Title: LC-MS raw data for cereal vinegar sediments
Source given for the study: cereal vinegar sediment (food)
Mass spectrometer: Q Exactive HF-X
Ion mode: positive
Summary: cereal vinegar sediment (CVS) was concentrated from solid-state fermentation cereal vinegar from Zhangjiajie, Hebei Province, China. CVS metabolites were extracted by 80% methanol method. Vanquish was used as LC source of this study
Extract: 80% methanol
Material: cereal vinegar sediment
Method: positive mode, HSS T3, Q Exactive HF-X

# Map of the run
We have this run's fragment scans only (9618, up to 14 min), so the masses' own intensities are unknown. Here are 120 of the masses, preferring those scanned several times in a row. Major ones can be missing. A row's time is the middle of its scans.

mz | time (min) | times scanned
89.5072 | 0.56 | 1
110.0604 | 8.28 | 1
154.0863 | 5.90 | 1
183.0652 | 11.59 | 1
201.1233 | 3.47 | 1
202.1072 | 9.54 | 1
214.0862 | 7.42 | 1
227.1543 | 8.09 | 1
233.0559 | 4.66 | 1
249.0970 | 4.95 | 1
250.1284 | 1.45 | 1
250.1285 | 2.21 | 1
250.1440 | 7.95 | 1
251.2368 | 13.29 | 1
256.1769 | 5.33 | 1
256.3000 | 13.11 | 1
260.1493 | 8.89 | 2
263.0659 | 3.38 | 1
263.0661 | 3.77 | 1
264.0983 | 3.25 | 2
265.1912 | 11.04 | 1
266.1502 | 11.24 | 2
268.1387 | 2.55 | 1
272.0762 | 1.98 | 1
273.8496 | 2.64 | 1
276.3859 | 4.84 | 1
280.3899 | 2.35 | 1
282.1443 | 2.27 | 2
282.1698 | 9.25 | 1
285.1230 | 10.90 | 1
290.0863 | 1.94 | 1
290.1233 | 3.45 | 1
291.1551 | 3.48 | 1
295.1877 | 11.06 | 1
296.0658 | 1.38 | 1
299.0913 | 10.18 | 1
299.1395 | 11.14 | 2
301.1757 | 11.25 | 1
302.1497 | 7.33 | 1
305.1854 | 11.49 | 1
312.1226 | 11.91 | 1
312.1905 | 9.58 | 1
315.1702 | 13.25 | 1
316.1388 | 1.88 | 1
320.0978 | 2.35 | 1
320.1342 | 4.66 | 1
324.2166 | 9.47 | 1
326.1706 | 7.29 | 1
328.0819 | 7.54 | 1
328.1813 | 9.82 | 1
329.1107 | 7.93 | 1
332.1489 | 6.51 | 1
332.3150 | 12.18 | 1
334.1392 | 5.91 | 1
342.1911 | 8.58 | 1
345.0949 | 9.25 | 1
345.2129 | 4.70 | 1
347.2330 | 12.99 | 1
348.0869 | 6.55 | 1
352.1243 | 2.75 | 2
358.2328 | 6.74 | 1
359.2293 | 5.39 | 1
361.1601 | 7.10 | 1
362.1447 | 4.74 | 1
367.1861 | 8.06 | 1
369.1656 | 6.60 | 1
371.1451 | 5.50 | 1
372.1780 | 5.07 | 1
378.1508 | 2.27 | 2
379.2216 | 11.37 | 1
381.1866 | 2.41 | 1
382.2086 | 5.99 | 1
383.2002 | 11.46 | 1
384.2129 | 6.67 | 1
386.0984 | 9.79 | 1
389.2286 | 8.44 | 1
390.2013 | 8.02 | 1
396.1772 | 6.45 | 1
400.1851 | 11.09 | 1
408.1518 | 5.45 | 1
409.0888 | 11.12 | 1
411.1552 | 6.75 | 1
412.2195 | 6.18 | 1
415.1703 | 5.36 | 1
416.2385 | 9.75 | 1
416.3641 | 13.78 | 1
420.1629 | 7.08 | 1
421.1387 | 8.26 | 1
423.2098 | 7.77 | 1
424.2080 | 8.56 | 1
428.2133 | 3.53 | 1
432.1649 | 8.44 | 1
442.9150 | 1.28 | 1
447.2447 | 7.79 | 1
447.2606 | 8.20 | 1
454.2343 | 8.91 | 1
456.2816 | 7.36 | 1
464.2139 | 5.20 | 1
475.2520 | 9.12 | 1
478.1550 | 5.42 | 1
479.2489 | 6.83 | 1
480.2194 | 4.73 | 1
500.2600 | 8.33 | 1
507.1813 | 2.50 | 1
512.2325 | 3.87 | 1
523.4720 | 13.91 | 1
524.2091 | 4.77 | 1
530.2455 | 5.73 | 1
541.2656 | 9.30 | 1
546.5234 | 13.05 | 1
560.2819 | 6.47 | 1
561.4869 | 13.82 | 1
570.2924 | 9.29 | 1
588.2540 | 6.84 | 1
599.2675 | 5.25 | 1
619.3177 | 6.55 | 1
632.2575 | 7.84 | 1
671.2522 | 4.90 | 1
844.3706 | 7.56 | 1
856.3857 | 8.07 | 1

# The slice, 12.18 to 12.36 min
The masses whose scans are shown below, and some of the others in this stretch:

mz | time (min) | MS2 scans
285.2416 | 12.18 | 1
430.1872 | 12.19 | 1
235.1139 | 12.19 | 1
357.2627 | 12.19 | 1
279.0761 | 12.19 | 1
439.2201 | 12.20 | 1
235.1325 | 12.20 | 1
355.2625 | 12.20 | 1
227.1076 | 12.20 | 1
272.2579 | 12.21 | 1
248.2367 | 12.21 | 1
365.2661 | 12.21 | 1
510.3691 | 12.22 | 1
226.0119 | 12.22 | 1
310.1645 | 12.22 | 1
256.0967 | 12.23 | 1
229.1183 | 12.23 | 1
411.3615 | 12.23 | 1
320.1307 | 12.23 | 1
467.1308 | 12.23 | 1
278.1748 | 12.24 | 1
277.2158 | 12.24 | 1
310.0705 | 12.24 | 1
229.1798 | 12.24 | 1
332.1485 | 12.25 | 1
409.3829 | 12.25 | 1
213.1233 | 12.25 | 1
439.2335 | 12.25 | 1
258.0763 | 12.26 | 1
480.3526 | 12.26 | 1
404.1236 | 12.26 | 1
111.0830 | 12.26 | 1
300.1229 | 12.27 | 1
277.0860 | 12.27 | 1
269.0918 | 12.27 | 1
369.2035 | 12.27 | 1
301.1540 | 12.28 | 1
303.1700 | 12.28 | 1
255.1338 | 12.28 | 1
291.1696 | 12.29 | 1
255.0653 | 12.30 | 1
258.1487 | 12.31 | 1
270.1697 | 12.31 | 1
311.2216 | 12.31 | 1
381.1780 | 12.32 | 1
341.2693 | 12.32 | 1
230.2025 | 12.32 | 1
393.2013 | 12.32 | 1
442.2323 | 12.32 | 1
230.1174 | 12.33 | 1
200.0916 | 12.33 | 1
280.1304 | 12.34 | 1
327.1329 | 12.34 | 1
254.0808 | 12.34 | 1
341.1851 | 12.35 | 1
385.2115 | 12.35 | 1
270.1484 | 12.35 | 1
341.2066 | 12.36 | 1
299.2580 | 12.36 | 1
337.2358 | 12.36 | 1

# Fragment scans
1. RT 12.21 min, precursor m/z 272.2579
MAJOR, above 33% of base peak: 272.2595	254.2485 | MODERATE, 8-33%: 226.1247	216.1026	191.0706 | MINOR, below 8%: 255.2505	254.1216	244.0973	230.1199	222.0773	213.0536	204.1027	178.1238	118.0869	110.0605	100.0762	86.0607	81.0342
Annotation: C16H34NO2+; most likely C16H33NO2 as [M+H]+. No structure assigned.
Assigned peaks: 86.0607 C4H8NO+; 100.0762 C5H10NO+; 254.2485 C16H32NO+ (loss of H2O); 272.2595 C16H34NO2+ precursor

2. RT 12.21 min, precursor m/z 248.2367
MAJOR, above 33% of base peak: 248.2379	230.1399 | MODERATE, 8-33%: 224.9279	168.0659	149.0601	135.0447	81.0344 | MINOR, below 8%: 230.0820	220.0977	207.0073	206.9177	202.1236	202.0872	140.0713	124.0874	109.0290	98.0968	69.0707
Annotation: Tentative composition C17H30N+.

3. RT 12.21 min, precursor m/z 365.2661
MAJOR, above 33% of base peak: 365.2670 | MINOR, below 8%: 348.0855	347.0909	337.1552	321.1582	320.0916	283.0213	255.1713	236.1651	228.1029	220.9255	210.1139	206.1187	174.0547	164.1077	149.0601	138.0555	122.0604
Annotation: Small ions: 164.1077 C10H14NO+, 138.0555 C7H8NO2+, 122.0604 C7H8NO+. Formula: undetermined. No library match.

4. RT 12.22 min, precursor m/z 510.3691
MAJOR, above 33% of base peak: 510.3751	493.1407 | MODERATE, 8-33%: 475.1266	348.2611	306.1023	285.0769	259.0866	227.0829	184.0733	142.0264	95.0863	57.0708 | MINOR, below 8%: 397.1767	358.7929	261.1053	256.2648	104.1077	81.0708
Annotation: Small ions: 104.1077 C5H14NO+, 95.0863 C7H11+, 81.0708 C6H9+. Formula: undetermined. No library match.

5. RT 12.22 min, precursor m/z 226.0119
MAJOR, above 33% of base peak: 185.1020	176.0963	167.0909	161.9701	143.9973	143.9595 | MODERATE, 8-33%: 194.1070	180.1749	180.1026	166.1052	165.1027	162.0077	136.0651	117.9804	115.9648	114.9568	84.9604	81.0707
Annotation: Formula: undetermined. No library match.

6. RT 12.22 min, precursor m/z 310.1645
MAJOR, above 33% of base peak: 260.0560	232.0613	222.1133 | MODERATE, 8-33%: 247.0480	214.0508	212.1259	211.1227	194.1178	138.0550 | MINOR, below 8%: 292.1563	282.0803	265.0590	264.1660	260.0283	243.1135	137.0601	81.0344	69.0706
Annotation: Tentative composition C16H24NO5+.

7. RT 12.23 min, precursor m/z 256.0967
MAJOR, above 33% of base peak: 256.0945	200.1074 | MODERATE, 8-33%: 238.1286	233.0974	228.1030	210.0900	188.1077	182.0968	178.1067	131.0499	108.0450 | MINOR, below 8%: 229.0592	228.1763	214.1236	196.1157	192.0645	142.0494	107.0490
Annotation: Mass differences fit CO to 228.1030, C2H2O3 to 182.0968. Tentative formulas, best first: C15H14NO3+ 0.92. The first would be C15H13NO3 as [M+H]+. If C15H14NO3+: assigned ions: 228.1030 C14H14NO2+, 200.1074 C13H14NO+, 182.0968 C13H12N+, 131.0499 C9H7O+, 108.0450 C6H6NO+, 107.0490 C7H7O+. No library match.

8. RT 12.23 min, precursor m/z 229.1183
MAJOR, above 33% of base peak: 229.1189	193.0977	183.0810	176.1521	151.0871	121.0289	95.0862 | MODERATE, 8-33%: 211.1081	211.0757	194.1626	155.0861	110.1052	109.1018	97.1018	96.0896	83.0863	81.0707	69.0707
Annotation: Tentative composition C10H17N2O4+.
Assigned peaks: 69.0707 C5H9+; 81.0707 C6H9+; 83.0863 C6H11+; 95.0862 C7H11+; 97.1018 C7H13+; 109.1018 C8H13+; 121.0289 C7H5O2+; 151.0871 C8H11N2O+ (loss of C2H6O3); 193.0977 C10H13N2O2+ (loss of 2 H2O); 211.1081 C10H15N2O3+ (loss of H2O); 229.1189 C10H17N2O4+ precursor

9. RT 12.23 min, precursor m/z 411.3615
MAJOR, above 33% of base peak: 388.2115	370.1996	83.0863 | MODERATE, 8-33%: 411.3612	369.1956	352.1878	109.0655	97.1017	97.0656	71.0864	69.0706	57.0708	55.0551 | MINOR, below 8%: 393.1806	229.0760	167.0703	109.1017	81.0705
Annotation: Tentatively Stigmasta-4,22-dien-3-one, CCC(C=CC(C)C1CCC2C3CCC4=CC(=O)CCC4(C)C3CCC12C)C(C)C (C29H46O, [M+H]+). Likely class: Steroids and steroid derivatives.
Assigned peaks: 55.0551 C4H7+; 57.0708 C4H9+; 69.0706 C5H9+; 71.0864 C5H11+; 81.0705 C6H9+; 83.0863 C6H11+; 97.0656 C6H9O+; 97.1017 C7H13+; 109.0655 C7H9O+; 109.1017 C8H13+; 411.3612 C29H47O+ precursor
Chance of each structure for C29H46O [M+H]+: Stigmasta-4,22-dien-3-one, CCC(C=CC(C)C1CCC2C3CCC4=CC(=O)CCC4(C)C3CCC12C)C(C)C, p=53%; not listed, p=47%

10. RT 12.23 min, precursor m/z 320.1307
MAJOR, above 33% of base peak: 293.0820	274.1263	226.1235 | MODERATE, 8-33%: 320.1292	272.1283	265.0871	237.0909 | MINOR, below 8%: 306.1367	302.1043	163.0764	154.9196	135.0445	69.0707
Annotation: Mass differences fit CH2O2 to 274.1263, CH4S to 272.1283. Formula: undetermined. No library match.

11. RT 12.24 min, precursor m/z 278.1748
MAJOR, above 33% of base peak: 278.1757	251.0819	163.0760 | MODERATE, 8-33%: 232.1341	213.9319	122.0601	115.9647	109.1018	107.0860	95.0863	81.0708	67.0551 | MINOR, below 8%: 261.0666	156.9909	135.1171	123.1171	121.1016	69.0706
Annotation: Tentative composition C16H24NO3+.
Assigned peaks: 67.0551 C5H7+; 69.0706 C5H9+; 81.0708 C6H9+; 95.0863 C7H11+; 107.0860 C8H11+; 109.1018 C8H13+; 121.1016 C9H13+; 122.0601 C7H8NO+; 123.1171 C9H15+; 135.1171 C10H15+; 163.0760 C10H11O2+; 232.1341 C14H18NO2+ (loss of C2H6O); 278.1757 C16H24NO3+ precursor

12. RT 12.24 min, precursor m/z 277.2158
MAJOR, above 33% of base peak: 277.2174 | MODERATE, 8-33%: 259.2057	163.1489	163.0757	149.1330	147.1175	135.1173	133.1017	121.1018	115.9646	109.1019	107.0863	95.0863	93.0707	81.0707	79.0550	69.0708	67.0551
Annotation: The ion is C18H29O2+. Likely class: Fatty Acyls.
Assigned peaks: 67.0551 C5H7+; 69.0708 C5H9+; 79.0550 C6H7+; 81.0707 C6H9+; 93.0707 C7H9+; 95.0863 C7H11+; 107.0863 C8H11+; 109.1019 C8H13+; 121.1018 C9H13+; 133.1017 C10H13+; 135.1173 C10H15+; 147.1175 C11H15+; 149.1330 C11H17+; 163.0757 C10H11O2+; 163.1489 C12H19+; 277.2174 C18H29O2+ precursor

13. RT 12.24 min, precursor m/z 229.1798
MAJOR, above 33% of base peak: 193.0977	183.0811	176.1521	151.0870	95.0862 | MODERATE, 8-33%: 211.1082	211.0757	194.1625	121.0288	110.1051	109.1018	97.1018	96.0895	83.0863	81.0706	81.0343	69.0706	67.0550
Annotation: Tentative composition C13H25O3+. This spectrum alone may not be enough to confirm it.

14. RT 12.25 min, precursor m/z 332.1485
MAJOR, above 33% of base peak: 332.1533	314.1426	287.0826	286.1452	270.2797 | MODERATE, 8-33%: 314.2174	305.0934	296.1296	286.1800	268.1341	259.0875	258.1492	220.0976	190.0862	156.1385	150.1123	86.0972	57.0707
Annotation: Tentative composition C18H22NO5+. This ion alone may not settle the call.

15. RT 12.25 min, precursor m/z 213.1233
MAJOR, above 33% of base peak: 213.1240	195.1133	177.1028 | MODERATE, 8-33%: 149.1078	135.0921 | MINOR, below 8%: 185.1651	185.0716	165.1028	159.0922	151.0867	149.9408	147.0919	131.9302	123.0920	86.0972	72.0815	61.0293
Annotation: The ion is C10H17N2O3+. Likely class: Diazines.
Assigned peaks: 61.0293 C2H5O2+; 135.0921 C8H11N2+ (loss of C2H6O3); 149.1078 C9H13N2+ (loss of CH2O2 + H2O); 151.0867 C8H11N2O+ (loss of C2H6O2); 165.1028 C9H13N2O+ (loss of CH4O2); 177.1028 C10H13N2O+ (loss of 2 H2O); 195.1133 C10H15N2O2+ (loss of H2O); 213.1240 C10H17N2O3+ precursor

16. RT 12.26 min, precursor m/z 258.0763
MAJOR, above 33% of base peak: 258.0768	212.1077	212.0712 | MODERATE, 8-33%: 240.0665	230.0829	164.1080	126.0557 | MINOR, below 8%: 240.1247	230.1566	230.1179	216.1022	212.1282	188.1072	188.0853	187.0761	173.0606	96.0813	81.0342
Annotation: Tentative composition C14H12NO4+.

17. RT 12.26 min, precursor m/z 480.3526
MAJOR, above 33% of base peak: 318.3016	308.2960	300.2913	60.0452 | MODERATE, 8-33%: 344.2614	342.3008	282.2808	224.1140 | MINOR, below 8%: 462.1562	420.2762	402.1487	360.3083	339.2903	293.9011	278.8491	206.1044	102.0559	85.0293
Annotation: A weak lead: HexSPB 18:0;O3, C24H49NO8, [M+H]+.
Assigned peaks: 60.0452 C2H6NO+; 85.0293 C4H5O2+; 102.0559 C4H8NO2+; 224.1140 C8H18NO6+; 282.2808 C18H36NO+; 300.2913 C18H38NO2+; 318.3016 C18H40NO3+; 339.2903 C21H39O3+; 342.3008 C20H40NO3+

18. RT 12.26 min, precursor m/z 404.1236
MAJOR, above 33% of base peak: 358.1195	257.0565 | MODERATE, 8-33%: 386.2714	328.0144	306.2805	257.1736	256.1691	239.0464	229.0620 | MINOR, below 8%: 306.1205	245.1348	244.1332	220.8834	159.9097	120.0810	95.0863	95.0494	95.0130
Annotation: Mass differences fit CH2O2 to 358.1195. Small ions: 120.0810 C8H10N+, 95.0863 C7H11+. Formula: undetermined. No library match.

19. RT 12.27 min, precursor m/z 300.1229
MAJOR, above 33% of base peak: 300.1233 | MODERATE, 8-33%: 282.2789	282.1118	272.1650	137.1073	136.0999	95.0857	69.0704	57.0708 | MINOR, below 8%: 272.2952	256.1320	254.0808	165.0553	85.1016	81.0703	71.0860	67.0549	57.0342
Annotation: Tentative composition C17H18NO4+.

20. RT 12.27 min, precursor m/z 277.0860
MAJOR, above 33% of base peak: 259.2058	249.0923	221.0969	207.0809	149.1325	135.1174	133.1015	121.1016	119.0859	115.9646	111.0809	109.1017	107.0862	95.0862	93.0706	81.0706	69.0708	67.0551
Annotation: Tentative composition C18H13O3+. Possibly formed in the source.

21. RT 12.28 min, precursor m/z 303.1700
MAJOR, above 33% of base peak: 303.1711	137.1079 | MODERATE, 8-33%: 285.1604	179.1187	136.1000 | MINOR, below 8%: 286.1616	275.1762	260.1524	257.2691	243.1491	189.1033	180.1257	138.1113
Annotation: The ion is C17H23N2O3+.
Assigned peaks: 136.1000 C8H12N2+•; 137.1079 C8H13N2+; 179.1187 C10H15N2O+; 285.1604 C17H21N2O2+ (loss of H2O); 303.1711 C17H23N2O3+ precursor

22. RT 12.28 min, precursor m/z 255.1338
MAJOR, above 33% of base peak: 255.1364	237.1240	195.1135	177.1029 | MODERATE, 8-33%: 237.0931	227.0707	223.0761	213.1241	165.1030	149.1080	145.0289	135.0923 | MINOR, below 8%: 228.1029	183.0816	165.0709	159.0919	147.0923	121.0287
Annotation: C12H19N2O4+; most likely C12H18N2O4 as [M+H]+. No structure assigned.
Assigned peaks: 121.0287 C7H5O2+; 135.0923 C8H11N2+; 145.0289 C9H5O2+; 147.0923 C9H11N2+; 149.1080 C9H13N2+; 159.0919 C10H11N2+; 165.1030 C9H13N2O+ (loss of C3H6O3); 177.1029 C10H13N2O+ (loss of C2H6O3); 195.1135 C10H15N2O2+ (loss of C2H4O2); 213.1241 C10H17N2O3+ (loss of C2H2O); 237.1240 C12H17N2O3+ (loss of H2O); 255.1364 C12H19N2O4+ precursor

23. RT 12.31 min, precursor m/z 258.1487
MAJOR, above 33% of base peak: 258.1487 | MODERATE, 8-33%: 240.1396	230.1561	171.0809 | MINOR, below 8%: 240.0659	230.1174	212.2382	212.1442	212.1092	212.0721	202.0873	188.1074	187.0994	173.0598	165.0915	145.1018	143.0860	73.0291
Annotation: The ion is C16H20NO2+.
Assigned peaks: 73.0291 C3H5O2+; 143.0860 C11H11+; 145.1018 C11H13+; 165.0915 C10H13O2+ (loss of C6H7N); 171.0809 C12H11O+ (loss of C4H9NO); 173.0598 C11H9O2+ (loss of C5H11N); 188.1074 C12H14NO+ (loss of C4H6O); 202.0873 C12H12NO2+ (loss of C4H8); 212.1442 C15H18N+ (loss of CH2O2); 240.1396 C16H18NO+ (loss of H2O); 258.1487 C16H20NO2+ precursor

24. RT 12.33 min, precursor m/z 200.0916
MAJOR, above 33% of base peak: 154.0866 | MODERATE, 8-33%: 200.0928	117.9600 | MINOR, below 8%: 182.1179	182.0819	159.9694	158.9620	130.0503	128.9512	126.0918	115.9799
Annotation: The ion is C9H14NO4+. Likely class: Carboxylic acids and derivatives.
Assigned peaks: 126.0918 C7H12NO+ (loss of C2H2O3); 154.0866 C8H12NO2+ (loss of CH2O2); 200.0928 C9H14NO4+ precursor

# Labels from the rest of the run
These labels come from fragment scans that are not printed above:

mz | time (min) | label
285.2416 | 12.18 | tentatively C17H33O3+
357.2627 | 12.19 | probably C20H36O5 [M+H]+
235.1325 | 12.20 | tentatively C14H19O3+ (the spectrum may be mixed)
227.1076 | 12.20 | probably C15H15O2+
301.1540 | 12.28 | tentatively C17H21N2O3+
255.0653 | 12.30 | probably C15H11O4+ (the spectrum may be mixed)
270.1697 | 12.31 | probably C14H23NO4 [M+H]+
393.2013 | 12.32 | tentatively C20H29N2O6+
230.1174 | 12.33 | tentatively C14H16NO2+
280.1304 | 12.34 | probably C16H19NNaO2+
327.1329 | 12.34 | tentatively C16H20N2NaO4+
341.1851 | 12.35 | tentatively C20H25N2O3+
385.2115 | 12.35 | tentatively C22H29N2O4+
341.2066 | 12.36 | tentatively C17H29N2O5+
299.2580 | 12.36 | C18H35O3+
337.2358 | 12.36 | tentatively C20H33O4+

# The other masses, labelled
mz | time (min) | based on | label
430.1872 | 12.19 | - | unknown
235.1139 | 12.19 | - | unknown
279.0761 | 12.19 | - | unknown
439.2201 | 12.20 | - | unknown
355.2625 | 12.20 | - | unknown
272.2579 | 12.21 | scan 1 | probably C16H33NO2 [M+H]+
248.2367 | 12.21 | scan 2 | tentatively C17H30N+
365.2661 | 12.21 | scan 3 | unknown
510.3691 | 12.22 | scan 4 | unknown
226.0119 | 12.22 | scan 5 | unknown
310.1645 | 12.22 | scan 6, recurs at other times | tentatively C16H24NO5+ (perhaps background, or a peak's tail)
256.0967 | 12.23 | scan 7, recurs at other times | unknown (perhaps background, or a peak's tail)
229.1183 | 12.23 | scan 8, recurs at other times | tentatively C10H17N2O4+ (perhaps background, or a peak's tail)
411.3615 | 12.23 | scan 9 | tentatively Stigmasta-4,22-dien-3-one, C29H46O [M+H]+
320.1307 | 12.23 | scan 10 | unknown
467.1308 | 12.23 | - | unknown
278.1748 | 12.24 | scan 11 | tentatively C16H24NO3+
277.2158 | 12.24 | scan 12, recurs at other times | C18H29O2+ (perhaps background, or a peak's tail)
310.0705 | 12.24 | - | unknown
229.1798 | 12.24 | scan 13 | tentatively C13H25O3+
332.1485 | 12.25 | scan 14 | tentatively C18H22NO5+
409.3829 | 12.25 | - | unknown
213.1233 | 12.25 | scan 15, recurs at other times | C10H17N2O3+ (perhaps background, or a peak's tail)
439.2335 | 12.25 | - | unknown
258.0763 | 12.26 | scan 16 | tentatively C14H12NO4+
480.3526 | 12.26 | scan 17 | tentatively HexSPB 18:0;O3, C24H49NO8 [M+H]+
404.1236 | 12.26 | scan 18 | unknown
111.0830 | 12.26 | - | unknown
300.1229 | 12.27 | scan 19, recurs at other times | tentatively C17H18NO4+ (perhaps background, or a peak's tail)
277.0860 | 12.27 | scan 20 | tentatively C18H13O3+
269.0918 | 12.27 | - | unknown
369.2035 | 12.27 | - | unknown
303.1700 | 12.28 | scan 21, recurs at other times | C17H23N2O3+ (perhaps background, or a peak's tail)
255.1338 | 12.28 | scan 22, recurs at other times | probably C12H18N2O4 [M+H]+ (perhaps background, or a peak's tail)
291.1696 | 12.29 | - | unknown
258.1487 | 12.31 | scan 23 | C16H20NO2+
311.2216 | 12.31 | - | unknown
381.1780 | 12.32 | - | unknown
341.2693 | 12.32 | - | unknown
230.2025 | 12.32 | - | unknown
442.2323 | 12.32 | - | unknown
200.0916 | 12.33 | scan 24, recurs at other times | C9H14NO4+ (perhaps background, or a peak's tail)
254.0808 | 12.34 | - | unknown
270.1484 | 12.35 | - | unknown